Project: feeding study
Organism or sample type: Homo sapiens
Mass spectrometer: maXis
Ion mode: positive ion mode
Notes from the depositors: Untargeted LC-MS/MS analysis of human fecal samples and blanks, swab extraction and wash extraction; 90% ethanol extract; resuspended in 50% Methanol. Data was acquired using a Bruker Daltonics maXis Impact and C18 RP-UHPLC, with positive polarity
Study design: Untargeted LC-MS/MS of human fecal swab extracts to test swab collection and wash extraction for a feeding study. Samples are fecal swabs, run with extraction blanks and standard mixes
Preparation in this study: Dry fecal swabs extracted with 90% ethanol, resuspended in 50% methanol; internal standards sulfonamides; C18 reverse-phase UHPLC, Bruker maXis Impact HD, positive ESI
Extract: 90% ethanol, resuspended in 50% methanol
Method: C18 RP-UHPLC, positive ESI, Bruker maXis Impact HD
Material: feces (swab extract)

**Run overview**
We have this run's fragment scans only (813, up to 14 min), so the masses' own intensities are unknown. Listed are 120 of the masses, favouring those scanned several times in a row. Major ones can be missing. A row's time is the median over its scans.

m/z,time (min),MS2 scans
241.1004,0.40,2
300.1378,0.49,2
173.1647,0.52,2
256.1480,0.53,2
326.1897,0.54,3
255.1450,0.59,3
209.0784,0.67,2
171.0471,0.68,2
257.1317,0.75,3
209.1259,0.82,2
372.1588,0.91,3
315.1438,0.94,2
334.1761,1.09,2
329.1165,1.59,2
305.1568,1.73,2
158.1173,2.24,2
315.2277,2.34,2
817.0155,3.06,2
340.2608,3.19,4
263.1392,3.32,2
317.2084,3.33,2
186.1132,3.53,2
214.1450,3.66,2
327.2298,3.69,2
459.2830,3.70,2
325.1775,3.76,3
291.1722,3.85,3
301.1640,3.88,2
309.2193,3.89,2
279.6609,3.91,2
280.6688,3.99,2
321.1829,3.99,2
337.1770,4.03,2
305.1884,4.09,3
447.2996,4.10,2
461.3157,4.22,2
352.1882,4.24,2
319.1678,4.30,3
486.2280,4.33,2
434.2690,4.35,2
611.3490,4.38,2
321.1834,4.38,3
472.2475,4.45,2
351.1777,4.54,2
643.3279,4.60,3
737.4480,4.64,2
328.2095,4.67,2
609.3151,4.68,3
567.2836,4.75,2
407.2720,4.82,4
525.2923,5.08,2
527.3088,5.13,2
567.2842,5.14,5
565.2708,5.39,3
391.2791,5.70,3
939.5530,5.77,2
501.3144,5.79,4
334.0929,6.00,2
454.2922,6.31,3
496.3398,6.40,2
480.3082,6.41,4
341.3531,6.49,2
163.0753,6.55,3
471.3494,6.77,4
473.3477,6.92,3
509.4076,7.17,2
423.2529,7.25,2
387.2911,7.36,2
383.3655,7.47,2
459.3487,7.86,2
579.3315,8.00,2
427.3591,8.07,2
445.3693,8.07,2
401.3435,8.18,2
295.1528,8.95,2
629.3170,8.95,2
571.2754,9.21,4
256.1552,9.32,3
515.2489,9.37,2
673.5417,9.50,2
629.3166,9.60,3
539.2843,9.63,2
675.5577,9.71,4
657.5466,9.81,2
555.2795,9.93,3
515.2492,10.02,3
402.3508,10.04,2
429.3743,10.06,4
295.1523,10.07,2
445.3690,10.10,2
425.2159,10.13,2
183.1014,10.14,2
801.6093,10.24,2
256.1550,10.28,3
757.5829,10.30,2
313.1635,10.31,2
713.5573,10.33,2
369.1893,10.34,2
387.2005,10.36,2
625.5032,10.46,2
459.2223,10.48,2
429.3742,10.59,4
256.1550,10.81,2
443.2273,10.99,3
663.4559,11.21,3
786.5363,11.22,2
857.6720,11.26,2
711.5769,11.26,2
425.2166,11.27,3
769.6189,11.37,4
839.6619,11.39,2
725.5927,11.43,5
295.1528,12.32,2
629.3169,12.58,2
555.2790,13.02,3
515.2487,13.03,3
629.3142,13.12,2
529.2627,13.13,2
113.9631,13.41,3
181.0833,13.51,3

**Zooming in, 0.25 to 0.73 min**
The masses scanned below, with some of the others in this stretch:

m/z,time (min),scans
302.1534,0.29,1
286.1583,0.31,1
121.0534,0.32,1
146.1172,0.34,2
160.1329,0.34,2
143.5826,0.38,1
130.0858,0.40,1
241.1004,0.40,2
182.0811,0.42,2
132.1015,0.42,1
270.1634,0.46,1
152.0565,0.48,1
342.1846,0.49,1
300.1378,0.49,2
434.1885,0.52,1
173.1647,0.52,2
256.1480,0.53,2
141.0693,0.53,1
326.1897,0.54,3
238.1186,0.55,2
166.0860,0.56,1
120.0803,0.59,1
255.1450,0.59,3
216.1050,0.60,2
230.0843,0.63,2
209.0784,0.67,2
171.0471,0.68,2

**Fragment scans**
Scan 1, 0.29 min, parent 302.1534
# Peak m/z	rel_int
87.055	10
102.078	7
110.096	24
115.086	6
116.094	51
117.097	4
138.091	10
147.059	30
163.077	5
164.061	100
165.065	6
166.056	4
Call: By mass alone: 115.086 C5H11N2O+, 87.055 C3H7N2O+. Tentative formulas, best first: C13H24N3O3S+, score 0.11.

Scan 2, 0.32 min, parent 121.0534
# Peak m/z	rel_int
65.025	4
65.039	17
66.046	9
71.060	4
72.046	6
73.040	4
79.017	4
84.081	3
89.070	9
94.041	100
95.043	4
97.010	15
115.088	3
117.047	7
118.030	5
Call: By mass alone: 65.039 C5H5+.

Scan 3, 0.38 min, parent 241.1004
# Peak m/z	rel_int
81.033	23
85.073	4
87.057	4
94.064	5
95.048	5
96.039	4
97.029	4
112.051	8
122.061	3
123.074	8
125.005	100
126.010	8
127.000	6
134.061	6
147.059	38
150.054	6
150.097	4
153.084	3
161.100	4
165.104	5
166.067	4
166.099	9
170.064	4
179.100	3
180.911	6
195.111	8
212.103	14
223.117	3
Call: Tentative composition C11H17N2O2S+. May be an in-source fragment.
Fragment ions:
195.111 = C10H15N2O2+ (loss of CH2S)
150.054 = C8H8NO2+ (loss of C3H9NS)
147.059 = C5H11N2OS+ (loss of C6H6O)
125.005 = C6H5OS+ (loss of C5H12N2O)
97.029 = C5H5O2+ (loss of C6H12N2S)
95.048 = C6H7O+ (loss of C5H10N2OS)
94.064 = C6H8N+ (loss of C5H9NO2S)
87.057 = C3H7N2O+ (loss of C8H10OS)
81.033 = C5H5O+ (loss of C6H12N2OS)

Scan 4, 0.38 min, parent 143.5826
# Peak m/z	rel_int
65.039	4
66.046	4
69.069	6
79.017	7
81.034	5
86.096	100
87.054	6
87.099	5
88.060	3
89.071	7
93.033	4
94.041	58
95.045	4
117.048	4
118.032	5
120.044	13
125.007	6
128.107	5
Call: No annotation.

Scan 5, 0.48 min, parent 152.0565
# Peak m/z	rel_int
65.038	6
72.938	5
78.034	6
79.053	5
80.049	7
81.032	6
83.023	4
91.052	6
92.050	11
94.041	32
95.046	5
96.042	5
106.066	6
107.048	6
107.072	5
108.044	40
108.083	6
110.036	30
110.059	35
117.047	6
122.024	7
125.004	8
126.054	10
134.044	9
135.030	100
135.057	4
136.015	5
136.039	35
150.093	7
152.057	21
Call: Composition C5H6N5O+; not identified further. Class: Imidazopyrimidines. This scan alone may not settle the call.
Fragment ions:
152.057 = C5H6N5O+ precursor
135.030 = C5H3N4O+ (loss of NH3)
110.036 = C4H4N3O+ (loss of CH2N2)
94.041 = C4H4N3+ (loss of CH2N2O)
83.023 = C3H3N2O+ (loss of C2H3N3)

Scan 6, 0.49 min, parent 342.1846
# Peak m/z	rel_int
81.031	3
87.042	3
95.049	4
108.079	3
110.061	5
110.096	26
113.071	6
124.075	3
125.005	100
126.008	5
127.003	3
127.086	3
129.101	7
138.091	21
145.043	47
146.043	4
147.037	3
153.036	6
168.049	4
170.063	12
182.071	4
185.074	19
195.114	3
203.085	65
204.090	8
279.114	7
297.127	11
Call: Tentative composition C16H28N3O3S+.
Fragment ions:
297.127 = C14H21N2O3S+ (loss of C2H7N)
279.114 = C14H19N2O2S+
203.085 = C8H15N2O2S+ (loss of C8H13NO)
185.074 = C8H13N2OS+ (loss of C8H15NO2)
170.063 = C8H12NOS+ (loss of C8H16N2O2)
168.049 = C8H10NOS+ (loss of C8H18N2O2)
153.036 = C8H9OS+ (loss of C8H19N3O2)
145.043 = C5H9N2OS+ (loss of C11H19NO2)
138.091 = C8H12NO+
129.101 = C6H13N2O+
125.005 = C6H5OS+
113.071 = C5H9N2O+
110.096 = C7H12N+
110.061 = C6H8NO+
95.049 = C6H7O+

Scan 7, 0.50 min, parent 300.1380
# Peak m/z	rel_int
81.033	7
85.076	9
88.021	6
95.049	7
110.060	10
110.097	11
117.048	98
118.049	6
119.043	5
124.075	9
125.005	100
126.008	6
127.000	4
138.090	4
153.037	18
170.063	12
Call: By mass alone: 85.076 C4H9N2+. Tentative formulas, best first: C13H22N3O3S+, score 0.38.

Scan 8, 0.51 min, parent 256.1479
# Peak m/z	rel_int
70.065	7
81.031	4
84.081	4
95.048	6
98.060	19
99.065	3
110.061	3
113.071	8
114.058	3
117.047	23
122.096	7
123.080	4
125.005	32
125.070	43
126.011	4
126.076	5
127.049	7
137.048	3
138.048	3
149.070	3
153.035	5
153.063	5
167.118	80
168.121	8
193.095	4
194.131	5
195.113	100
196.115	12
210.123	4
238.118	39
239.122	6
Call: Tentative composition C11H19N4O3+. The selected precursor is its M+1 isotope peak.

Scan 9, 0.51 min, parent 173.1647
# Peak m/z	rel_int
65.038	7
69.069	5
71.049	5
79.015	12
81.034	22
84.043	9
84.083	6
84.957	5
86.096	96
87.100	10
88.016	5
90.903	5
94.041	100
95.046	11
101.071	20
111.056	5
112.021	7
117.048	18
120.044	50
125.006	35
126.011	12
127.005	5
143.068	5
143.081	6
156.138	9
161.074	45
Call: Likely formula C9H20N2O ([M+H]+, ion C9H21N2O+).

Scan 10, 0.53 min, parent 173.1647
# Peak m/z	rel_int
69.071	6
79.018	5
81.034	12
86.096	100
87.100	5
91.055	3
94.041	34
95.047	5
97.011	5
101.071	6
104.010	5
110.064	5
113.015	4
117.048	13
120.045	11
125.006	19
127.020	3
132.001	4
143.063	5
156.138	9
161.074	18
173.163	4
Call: Likely formula C9H20N2O ([M+H]+, ion C9H21N2O+).
Fragment ions:
173.163 = C9H21N2O+ precursor
156.138 = C9H18NO+ (loss of NH3)
101.071 = C4H9N2O+ (loss of C5H12)
86.096 = C5H12N+ (loss of C4H9NO)
81.034 = C5H5O+
69.071 = C5H9+ (loss of C4H12N2O)

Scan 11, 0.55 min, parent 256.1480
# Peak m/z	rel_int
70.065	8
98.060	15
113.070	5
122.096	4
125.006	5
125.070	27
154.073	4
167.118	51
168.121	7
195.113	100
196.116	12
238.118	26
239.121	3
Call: Composition C11H19N4O3+; not identified further. The selected precursor is its M+1 isotope peak.

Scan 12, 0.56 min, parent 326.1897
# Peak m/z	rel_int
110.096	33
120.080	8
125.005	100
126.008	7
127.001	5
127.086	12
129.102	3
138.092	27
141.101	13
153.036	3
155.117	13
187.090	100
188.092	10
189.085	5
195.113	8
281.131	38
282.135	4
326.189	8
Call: Likely formula C16H27N3O2S ([M+H]+, ion C16H28N3O2S+).
Fragment ions:
326.189 = C16H28N3O2S+ precursor
281.131 = C14H21N2O2S+ (loss of C2H7N)
195.113 = C10H15N2O2+ (loss of C6H13NS)
187.090 = C8H15N2OS+ (loss of C8H13NO)
155.117 = C8H15N2O+ (loss of C8H13NOS)
141.101 = C7H13N2O+ (loss of C9H15NOS)
138.092 = C8H12NO+ (loss of C8H16N2OS)
127.086 = C6H11N2O+ (loss of C10H17NOS)
125.005 = C6H5OS+
120.080 = C8H10N+
110.096 = C7H12N+

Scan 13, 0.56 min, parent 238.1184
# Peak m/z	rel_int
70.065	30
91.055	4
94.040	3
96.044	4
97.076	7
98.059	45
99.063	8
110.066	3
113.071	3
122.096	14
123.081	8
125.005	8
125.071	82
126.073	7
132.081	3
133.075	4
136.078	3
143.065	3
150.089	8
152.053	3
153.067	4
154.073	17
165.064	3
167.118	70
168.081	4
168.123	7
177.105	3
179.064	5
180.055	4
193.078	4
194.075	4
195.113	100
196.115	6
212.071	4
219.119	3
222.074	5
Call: Tentative composition C11H16N3O3+.
Fragment ions:
195.113 = C10H15N2O2+ (loss of HNCO)
167.118 = C9H15N2O+ (loss of C2HNO2)
150.089 = C4H12N3O3+ (loss of C7H4)
125.071 = C6H9N2O+ (loss of C5H7NO2)
122.096 = C8H12N+ (loss of C3H4N2O3)
98.059 = C5H8NO+ (loss of C6H8N2O2)
97.076 = C5H9N2+ (loss of C6H7NO3)
70.065 = C4H8N+ (loss of C7H8N2O3)

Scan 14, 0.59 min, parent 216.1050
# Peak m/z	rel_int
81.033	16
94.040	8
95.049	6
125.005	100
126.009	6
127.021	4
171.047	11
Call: Composition C10H18NO2S+; not identified further. Some main peaks are unassigned, so the spectrum may be mixed.

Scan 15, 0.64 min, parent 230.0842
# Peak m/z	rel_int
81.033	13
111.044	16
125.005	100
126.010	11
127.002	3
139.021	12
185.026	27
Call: Composition C10H16NO3S+; not identified further.
Fragment ions:
185.026 = C8H9O3S+ (loss of C2H7N)
139.021 = C7H7OS+ (loss of C3H9NO2)
125.005 = C6H5OS+ (loss of C4H11NO2)
111.044 = C6H7O2+ (loss of C4H9NOS)
81.033 = C5H5O+ (loss of C5H11NO2S)

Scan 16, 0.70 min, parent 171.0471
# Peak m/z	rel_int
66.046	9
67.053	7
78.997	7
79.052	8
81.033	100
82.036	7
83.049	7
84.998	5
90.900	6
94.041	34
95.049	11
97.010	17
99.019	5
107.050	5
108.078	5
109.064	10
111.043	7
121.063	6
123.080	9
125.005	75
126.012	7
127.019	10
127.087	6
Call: Likely formula C8H10O2S ([M+H]+, ion C8H11O2S+).
Fragment ions:
125.005 = C6H5OS+ (loss of C2H6O)
121.063 = C8H9O+ (loss of H2OS)
111.043 = C6H7O2+ (loss of C2H4S)
109.064 = C7H9O+ (loss of CH2OS)
107.050 = C7H7O+ (loss of CH4OS)
97.010 = C5H5S+ (loss of C3H6O2)
95.049 = C6H7O+ (loss of C2H4OS)
83.049 = C5H7O+ (loss of C3H4OS)
81.033 = C5H5O+ (loss of C3H6OS)
79.052 = C6H7+ (loss of C2H4O2S)
67.053 = C5H7+ (loss of C3H4O2S)

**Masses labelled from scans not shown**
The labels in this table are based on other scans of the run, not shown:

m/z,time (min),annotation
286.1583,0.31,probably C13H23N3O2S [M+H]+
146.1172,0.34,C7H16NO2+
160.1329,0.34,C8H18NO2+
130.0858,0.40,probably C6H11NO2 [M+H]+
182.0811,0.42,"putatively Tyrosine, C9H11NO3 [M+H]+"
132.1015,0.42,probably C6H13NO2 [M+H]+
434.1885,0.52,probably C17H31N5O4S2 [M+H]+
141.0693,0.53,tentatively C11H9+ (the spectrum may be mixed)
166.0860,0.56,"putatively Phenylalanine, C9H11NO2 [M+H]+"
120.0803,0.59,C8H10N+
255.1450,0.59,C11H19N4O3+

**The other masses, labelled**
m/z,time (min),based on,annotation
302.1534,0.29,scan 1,unassigned
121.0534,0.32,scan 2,unassigned
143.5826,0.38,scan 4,unassigned
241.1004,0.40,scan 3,tentatively C11H17N2O2S+
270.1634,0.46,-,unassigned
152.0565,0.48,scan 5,probably C5H6N5O+
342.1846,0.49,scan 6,tentatively C16H28N3O3S+
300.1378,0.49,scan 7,unassigned
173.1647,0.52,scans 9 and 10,probably C9H20N2O [M+H]+
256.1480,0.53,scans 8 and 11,perhaps an isotope peak of C11H19N4O3+
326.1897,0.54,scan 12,probably C16H27N3O2S [M+H]+
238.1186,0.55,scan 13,tentatively C11H16N3O3+
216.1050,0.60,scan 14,probably C10H18NO2S+ (the spectrum may be mixed)
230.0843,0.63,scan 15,C10H16NO3S+
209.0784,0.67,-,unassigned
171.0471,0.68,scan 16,probably C8H10O2S [M+H]+